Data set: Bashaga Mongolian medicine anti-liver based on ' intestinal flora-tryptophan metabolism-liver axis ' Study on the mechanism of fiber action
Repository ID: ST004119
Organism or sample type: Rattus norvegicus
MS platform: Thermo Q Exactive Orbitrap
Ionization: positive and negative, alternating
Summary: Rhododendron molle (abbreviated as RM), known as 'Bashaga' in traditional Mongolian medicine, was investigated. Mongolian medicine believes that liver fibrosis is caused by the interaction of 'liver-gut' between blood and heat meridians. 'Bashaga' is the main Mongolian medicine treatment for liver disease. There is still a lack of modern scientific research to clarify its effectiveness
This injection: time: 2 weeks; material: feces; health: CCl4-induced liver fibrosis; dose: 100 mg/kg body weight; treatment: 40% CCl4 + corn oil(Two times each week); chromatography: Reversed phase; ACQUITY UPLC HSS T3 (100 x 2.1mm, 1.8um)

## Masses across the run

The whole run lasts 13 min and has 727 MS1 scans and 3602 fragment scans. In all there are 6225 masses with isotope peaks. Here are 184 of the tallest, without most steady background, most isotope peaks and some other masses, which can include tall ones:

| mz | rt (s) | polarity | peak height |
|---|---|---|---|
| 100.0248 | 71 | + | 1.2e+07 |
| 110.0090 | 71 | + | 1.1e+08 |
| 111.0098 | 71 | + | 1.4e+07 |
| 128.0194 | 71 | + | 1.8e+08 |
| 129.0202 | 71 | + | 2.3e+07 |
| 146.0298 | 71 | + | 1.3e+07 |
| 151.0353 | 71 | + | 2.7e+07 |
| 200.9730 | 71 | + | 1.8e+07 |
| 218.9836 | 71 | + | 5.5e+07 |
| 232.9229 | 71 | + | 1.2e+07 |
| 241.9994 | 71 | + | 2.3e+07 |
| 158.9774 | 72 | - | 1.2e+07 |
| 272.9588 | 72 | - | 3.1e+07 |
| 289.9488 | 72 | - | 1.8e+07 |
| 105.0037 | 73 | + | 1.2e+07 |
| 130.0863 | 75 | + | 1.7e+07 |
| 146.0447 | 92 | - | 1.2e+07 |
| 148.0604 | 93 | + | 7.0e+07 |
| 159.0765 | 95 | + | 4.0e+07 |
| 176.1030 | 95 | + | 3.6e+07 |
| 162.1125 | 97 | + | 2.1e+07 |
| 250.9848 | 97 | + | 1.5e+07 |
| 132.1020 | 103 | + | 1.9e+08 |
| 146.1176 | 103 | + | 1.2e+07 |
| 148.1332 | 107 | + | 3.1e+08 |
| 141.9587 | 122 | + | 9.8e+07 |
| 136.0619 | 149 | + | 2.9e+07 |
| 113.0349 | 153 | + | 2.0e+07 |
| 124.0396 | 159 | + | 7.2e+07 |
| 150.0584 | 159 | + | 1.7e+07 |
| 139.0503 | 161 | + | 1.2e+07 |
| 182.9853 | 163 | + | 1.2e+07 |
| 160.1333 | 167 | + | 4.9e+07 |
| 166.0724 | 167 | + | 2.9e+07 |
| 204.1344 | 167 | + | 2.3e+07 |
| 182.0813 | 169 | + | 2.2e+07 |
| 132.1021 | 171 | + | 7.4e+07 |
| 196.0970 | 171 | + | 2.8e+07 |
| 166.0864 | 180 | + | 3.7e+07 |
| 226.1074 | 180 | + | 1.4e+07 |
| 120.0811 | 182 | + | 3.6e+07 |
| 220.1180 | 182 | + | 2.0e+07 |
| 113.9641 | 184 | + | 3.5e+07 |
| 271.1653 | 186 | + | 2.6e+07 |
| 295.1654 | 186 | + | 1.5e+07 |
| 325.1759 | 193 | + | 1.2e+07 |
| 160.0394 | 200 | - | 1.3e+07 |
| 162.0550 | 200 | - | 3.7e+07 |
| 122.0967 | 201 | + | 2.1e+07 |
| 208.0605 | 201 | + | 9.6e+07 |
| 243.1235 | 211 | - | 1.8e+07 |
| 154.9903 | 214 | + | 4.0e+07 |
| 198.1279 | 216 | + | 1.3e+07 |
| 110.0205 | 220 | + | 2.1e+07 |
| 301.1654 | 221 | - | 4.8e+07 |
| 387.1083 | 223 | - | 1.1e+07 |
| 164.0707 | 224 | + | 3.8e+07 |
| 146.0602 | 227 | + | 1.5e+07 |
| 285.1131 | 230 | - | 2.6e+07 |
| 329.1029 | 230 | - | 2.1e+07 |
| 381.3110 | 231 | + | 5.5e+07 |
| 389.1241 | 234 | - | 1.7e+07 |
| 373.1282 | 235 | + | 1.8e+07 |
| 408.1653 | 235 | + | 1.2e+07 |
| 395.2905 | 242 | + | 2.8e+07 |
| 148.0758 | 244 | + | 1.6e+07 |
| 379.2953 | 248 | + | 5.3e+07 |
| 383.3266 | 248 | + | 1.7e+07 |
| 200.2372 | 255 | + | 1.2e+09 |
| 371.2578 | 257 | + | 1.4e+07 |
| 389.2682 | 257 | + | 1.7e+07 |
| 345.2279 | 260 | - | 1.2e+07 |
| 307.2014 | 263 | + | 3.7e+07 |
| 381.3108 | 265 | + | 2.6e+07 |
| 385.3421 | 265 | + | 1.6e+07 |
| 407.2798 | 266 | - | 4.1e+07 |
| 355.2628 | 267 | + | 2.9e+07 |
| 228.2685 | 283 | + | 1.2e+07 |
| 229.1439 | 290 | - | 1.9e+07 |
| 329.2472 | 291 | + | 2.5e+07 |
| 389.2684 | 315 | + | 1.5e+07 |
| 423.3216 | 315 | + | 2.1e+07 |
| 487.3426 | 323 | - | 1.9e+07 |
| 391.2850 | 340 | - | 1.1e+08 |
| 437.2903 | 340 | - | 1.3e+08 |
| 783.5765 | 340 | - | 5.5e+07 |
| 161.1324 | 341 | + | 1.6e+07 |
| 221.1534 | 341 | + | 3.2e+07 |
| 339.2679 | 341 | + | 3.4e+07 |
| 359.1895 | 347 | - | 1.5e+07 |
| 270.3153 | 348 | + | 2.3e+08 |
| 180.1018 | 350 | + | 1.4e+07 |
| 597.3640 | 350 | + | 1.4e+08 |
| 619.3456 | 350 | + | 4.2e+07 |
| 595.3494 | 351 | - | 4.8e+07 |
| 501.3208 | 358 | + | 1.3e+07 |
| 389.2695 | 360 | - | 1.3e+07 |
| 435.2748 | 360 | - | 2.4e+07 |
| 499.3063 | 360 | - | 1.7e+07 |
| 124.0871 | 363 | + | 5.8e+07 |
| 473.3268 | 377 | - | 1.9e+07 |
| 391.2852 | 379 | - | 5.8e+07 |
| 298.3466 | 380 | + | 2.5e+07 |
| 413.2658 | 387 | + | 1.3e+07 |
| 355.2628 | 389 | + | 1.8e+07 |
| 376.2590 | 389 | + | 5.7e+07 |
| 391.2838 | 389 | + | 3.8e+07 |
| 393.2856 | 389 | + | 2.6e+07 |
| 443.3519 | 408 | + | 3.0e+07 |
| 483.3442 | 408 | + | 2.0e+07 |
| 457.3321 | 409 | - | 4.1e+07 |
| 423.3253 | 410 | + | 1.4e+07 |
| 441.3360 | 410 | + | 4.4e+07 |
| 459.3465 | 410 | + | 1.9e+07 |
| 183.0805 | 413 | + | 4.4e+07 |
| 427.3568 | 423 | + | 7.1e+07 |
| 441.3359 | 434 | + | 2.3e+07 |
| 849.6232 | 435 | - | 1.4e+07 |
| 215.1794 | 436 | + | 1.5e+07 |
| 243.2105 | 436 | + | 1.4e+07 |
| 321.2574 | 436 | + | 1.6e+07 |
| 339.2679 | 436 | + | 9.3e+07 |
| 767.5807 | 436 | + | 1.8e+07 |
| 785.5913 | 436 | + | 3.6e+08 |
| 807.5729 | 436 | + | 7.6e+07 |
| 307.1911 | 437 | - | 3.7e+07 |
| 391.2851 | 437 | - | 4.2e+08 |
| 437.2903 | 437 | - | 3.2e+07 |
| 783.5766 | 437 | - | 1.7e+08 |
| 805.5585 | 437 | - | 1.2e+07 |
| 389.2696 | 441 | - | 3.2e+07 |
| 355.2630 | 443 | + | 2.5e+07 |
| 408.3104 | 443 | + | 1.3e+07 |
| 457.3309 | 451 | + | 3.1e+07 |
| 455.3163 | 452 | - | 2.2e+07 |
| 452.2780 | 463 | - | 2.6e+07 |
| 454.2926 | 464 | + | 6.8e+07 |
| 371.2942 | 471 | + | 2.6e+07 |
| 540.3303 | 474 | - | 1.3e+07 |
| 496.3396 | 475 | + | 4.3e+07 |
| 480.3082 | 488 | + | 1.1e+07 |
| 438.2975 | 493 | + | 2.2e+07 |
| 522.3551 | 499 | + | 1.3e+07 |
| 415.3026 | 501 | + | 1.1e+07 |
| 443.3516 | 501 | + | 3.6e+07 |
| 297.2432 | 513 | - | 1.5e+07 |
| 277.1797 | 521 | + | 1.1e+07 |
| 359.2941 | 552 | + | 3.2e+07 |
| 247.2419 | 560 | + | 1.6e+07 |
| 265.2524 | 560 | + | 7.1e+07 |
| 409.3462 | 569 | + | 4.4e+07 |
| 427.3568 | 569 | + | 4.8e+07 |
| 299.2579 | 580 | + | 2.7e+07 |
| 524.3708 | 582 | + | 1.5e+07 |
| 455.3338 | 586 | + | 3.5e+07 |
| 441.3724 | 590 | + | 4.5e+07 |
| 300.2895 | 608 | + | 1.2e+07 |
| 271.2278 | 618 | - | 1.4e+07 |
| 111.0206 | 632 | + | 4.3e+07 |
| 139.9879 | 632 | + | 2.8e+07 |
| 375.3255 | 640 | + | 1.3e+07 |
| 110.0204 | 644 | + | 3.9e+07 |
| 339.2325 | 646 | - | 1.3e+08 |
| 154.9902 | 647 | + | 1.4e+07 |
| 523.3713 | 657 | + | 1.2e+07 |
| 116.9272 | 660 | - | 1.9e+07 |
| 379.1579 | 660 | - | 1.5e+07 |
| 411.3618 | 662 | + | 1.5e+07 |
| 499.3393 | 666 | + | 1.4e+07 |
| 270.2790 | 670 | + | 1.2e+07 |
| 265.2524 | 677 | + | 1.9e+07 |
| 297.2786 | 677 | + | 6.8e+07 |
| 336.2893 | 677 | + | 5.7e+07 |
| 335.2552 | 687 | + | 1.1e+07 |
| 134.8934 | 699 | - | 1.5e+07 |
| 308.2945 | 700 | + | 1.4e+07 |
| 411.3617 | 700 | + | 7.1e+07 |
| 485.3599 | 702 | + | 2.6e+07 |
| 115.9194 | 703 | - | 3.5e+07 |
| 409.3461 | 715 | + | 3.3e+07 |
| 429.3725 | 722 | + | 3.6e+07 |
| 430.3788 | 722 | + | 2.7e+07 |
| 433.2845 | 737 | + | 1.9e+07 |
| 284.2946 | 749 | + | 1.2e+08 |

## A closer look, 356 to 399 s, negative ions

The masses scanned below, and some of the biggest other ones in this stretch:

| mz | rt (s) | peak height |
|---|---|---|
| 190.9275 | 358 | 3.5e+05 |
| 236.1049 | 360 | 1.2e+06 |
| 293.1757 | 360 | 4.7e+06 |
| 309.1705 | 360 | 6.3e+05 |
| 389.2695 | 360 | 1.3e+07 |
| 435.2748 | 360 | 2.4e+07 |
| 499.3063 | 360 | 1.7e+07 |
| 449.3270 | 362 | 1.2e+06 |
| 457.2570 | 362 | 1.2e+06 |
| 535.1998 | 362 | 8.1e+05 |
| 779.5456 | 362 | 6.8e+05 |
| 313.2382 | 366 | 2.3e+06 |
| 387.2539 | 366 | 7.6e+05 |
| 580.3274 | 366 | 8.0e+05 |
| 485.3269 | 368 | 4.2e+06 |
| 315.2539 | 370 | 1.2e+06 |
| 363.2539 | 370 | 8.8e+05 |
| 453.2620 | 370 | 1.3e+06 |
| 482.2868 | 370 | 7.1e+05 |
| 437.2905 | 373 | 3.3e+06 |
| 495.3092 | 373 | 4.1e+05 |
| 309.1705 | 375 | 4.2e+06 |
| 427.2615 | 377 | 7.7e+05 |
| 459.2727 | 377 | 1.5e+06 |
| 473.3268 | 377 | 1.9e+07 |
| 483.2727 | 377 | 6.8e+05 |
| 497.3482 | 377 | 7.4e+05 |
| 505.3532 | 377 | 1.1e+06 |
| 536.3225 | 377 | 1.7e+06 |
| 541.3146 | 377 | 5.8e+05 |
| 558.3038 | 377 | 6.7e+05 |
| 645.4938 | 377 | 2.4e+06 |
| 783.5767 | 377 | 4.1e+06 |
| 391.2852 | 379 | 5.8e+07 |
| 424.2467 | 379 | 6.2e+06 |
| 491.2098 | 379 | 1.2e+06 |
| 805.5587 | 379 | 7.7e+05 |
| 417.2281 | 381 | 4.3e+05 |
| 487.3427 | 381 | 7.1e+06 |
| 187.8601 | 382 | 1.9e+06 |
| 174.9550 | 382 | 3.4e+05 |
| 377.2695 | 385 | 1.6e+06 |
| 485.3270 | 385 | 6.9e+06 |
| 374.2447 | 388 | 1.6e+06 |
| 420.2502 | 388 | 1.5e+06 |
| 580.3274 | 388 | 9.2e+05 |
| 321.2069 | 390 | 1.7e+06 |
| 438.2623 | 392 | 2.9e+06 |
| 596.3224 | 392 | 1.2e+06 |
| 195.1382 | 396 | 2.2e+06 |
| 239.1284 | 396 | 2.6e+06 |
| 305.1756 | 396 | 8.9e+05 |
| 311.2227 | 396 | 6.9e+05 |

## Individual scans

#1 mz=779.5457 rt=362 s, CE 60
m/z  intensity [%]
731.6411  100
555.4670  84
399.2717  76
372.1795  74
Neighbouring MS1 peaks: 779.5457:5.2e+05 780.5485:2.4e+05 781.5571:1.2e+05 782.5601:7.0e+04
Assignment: Tentative composition C48H75O8-. A better scan would help confirm this. Confidence 0.69.
Peaks: m/z 372.1795 C18H28O8-•; m/z 399.2717 C29H35O-; m/z 555.4670 C33H63O6-

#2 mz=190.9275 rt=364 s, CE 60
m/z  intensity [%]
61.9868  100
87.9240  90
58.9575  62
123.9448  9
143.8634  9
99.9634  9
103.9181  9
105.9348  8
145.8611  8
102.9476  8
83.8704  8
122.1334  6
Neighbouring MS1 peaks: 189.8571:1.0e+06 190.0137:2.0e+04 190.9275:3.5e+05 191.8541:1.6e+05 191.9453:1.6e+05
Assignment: Likely inorganic or metal-containing ion. Confidence 0.80.

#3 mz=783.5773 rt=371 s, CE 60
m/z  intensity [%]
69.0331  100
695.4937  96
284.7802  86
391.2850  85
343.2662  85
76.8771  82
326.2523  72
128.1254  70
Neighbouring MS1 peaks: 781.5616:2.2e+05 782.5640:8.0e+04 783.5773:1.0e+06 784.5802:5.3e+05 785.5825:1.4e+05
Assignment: Tentative composition C48H79O8-. Much of the strong signal is not assigned to this ion.

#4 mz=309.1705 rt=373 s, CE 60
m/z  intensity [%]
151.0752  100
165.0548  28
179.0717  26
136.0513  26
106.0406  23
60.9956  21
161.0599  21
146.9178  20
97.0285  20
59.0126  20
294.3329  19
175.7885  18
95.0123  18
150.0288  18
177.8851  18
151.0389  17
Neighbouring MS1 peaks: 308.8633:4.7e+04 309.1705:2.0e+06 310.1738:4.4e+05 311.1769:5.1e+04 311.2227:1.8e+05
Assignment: Tentative composition C17H25O5-.

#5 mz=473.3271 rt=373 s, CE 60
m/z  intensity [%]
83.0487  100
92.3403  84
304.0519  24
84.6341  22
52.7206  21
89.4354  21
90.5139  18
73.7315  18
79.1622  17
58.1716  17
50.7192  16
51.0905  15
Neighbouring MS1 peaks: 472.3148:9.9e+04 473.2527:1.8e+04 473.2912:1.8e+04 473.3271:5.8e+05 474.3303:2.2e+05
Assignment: Tentative composition C29H45O5-. A better scan would help confirm this. Much of the strong signal is not assigned to this ion.

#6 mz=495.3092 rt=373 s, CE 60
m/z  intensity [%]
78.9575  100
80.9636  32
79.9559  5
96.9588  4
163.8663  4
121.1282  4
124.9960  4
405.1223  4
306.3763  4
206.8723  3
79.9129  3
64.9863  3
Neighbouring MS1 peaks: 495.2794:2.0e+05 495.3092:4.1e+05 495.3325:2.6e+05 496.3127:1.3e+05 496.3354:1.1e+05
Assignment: Tentative composition C29H44NaO5-. Another ion of the same compound would help confirm this. Much of the strong signal is not assigned to this ion. The spectrum may be mixed.

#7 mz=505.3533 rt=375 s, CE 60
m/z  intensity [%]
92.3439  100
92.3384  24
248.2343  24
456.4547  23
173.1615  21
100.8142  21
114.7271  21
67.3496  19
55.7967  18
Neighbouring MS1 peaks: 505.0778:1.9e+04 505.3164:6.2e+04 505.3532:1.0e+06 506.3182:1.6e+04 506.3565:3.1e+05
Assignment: Tentative composition C30H49O6-. A better scan would help confirm this. Much of the strong signal is not assigned to this ion.

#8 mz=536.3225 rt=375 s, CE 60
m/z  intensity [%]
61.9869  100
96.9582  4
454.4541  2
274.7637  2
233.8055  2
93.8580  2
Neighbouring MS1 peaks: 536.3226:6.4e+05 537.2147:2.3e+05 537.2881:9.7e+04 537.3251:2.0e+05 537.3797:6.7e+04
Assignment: Appears at about the same time as scan 5, and the two masses fit one molecule, C29H46O5, as [M-H]- there and [M+NO3]- here. So this ion is probably C29H46NO8-.

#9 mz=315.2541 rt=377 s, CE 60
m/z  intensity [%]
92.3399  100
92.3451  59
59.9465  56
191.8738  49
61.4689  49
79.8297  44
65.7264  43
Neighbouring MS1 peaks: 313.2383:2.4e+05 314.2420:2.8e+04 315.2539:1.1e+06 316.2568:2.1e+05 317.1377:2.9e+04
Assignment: The ion is C18H35O4-. A better scan would help confirm this. Much of the strong signal is not assigned to this ion.

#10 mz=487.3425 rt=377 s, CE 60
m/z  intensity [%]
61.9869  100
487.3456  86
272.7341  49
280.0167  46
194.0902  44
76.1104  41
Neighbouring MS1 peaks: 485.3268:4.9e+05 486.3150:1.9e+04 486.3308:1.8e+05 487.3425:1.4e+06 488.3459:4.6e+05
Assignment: Tentative composition C30H47O5-. Much of the strong signal is not assigned to this ion.

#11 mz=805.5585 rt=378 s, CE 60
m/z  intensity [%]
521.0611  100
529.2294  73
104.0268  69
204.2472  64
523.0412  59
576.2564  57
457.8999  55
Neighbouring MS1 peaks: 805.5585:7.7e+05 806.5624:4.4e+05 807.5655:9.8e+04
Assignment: The ion is C48H78NaO8-. Another ion of the same compound would help confirm this. Much of the strong signal is not assigned to this ion.

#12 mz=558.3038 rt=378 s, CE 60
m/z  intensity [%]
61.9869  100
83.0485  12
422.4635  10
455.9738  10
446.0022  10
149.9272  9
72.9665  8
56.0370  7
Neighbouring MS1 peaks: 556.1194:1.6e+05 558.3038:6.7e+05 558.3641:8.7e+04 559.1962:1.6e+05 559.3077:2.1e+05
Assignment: Tentative composition C29H45NNaO8-. Another ion of the same compound would help confirm this.

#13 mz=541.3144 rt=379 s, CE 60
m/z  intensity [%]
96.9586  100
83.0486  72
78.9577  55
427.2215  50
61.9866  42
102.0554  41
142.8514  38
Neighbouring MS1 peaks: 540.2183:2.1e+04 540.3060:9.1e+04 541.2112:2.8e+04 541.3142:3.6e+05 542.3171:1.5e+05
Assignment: Comes out with scan 5, and the two masses fit one molecule, C29H46O5, as [M-H]- there and [M-H+HCOONa]- here. The ion is then C30H46NaO7-.

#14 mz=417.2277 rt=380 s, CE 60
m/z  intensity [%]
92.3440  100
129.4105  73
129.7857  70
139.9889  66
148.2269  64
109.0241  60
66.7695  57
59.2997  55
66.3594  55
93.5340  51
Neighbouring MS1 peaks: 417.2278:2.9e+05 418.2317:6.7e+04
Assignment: Tentative composition C24H33O6-. A better scan would help confirm this. Much of the strong signal is not assigned to this ion.

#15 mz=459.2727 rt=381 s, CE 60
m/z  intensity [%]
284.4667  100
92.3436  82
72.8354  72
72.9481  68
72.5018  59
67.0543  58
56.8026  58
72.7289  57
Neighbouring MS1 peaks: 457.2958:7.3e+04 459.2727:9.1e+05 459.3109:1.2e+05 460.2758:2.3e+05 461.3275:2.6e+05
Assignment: The ion is C25H40NaO6-. Another ion of the same compound would help confirm this. Much of the strong signal is not assigned to this ion.

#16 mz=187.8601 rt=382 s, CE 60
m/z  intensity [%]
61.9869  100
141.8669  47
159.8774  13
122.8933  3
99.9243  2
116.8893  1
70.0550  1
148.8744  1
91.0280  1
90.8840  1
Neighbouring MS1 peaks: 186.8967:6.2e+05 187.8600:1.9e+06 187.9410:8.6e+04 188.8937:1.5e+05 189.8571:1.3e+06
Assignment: Likely inorganic or metal-containing ion. Confidence 0.80.

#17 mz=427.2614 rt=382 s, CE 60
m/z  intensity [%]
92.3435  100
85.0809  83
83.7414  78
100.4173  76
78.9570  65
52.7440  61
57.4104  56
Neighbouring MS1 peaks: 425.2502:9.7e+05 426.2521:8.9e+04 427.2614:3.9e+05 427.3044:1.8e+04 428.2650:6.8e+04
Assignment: The ion is C24H40ClO4-. Another ion of the same compound would help confirm this. Much of the strong signal is not assigned to this ion.

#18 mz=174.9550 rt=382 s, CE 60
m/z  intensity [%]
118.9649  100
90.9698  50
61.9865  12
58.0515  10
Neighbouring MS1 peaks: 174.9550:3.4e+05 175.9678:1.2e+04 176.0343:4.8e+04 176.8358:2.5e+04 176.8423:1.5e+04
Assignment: Likely inorganic or metal-containing ion. Confidence 0.80.

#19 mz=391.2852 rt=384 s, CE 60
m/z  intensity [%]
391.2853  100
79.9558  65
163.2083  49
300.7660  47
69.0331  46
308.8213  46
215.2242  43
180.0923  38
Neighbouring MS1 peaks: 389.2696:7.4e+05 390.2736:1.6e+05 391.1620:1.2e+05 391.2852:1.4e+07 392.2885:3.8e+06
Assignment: Comes out with scan 17, and the two masses fit one molecule, C24H40O4, as [M+Cl]- there and [M-H]- here. The ion is then C24H39O4-.

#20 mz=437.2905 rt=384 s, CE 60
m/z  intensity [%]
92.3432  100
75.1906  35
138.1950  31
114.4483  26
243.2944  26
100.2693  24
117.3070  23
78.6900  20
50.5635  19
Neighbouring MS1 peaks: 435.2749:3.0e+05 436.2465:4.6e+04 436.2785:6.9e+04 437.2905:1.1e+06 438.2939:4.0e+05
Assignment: The ion is C25H41O6-. A better scan would help confirm this. Much of the strong signal is not assigned to this ion.

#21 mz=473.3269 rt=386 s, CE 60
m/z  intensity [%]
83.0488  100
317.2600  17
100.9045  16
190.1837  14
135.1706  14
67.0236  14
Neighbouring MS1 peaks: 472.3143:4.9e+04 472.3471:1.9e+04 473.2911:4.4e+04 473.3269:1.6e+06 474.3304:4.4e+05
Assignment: Tentative composition C29H45O5-.

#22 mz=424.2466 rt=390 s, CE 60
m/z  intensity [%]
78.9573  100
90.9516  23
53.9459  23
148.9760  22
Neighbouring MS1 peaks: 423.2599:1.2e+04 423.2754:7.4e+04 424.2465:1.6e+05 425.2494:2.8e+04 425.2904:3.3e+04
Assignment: The ion is C19H39NO7P-. Much of the strong signal is not assigned to this ion.

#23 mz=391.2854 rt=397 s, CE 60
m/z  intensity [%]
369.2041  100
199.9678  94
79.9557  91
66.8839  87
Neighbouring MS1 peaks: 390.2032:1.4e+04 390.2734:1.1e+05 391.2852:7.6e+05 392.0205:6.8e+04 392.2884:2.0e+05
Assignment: This mass peaks at the same time as that of scan 17, and the two masses fit one molecule, C24H40O4, as [M+Cl]- there and [M-H]- here. The ion is then C24H39O4-.

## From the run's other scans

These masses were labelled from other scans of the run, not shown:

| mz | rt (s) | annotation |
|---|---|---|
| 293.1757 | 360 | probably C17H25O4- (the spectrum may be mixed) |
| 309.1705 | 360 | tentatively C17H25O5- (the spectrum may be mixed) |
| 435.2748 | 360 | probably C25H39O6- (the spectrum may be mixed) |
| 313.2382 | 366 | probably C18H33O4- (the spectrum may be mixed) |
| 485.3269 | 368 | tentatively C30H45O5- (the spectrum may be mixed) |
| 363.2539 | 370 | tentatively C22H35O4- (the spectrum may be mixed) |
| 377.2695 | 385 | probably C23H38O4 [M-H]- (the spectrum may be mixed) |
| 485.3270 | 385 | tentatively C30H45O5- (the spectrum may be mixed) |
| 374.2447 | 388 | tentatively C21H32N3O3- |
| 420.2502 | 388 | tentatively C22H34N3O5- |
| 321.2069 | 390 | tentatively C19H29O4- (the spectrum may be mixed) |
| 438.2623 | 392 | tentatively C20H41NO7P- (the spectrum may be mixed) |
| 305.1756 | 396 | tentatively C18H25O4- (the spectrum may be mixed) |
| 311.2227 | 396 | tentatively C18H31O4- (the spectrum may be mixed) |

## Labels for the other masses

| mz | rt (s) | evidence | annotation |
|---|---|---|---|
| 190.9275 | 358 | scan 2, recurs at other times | probably an inorganic or metal-containing ion (perhaps background, or a peak's tail) |
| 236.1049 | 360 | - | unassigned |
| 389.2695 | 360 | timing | probably [M-H]- of the molecule that gives 435.2748 (C24H38O4) |
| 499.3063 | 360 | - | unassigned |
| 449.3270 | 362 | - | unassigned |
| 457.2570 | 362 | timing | probably [M-H+HCOONa]- of the molecule that gives 435.2748 (C24H38O4) |
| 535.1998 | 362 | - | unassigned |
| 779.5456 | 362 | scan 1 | tentatively C48H75O8- |
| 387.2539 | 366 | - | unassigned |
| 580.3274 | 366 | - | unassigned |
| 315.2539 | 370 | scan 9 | probably C18H35O4- (the spectrum may be mixed) |
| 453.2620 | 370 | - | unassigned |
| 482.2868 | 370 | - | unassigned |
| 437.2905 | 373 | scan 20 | probably C25H41O6- (the spectrum may be mixed) |
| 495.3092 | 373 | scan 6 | tentatively C29H44NaO5- (the spectrum may be mixed) |
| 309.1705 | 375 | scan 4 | tentatively C17H25O5- |
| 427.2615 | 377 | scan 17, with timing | probably [M+Cl]- of the molecule that gives 391.2852 (tentatively C24H40O4) |
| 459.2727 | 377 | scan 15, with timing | probably [M-H+HCOONa]- of the molecule that gives 391.2852 (tentatively C24H40O4) |
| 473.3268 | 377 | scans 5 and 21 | tentatively C29H45O5- (the spectrum may be mixed), which with 536.3225 and 541.3146 fits [M-H]- of C29H46O5 |
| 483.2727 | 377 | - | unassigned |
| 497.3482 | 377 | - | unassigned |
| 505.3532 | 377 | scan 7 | tentatively C30H49O6- (the spectrum may be mixed) |
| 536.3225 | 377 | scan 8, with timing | probably [M+NO3]- of the molecule that gives 473.3268 (tentatively C29H46O5) |
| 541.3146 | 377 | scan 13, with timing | probably [M-H+HCOONa]- of the molecule that gives 473.3268 (tentatively C29H46O5) |
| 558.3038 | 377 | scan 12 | tentatively C29H45NNaO8- |
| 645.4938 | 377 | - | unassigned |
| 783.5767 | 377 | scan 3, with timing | probably [2M-H]- of the molecule that gives 391.2852 (tentatively C24H40O4) |
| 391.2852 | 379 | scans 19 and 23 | tentatively C24H39O4- (the spectrum may be mixed), which with 427.2615, 459.2727 and 783.5767 fits [M-H]- of C24H40O4 |
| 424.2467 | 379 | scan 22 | probably C19H39NO7P- (the spectrum may be mixed) |
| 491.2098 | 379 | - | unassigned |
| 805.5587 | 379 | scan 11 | probably C48H78NaO8- (the spectrum may be mixed) |
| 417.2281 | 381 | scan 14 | tentatively C24H33O6- (the spectrum may be mixed) |
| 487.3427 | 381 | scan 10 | tentatively C30H47O5- (the spectrum may be mixed) |
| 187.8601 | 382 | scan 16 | probably an inorganic or metal-containing ion |
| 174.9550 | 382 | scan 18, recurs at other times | probably an inorganic or metal-containing ion (perhaps background, or a peak's tail) |
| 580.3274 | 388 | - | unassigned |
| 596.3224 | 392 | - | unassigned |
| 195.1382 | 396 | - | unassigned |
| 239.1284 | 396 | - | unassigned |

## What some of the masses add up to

- At 360 s, 3 masses probably come from one molecule, C24H38O4: 435.2748 [M+HCOO]-, 389.2695 [M-H]- and 457.2570 [M-H+HCOONa]-.
- At 377 s, 3 masses probably come from one molecule, C29H46O5: 473.3268 [M-H]-, 536.3225 [M+NO3]- and 541.3146 [M-H+HCOONa]-.
- At 379 s, 4 masses probably come from one molecule, C24H40O4: 391.2852 [M-H]-, 427.2615 [M+Cl]-, 459.2727 [M-H+HCOONa]- and 783.5767 [2M-H]-.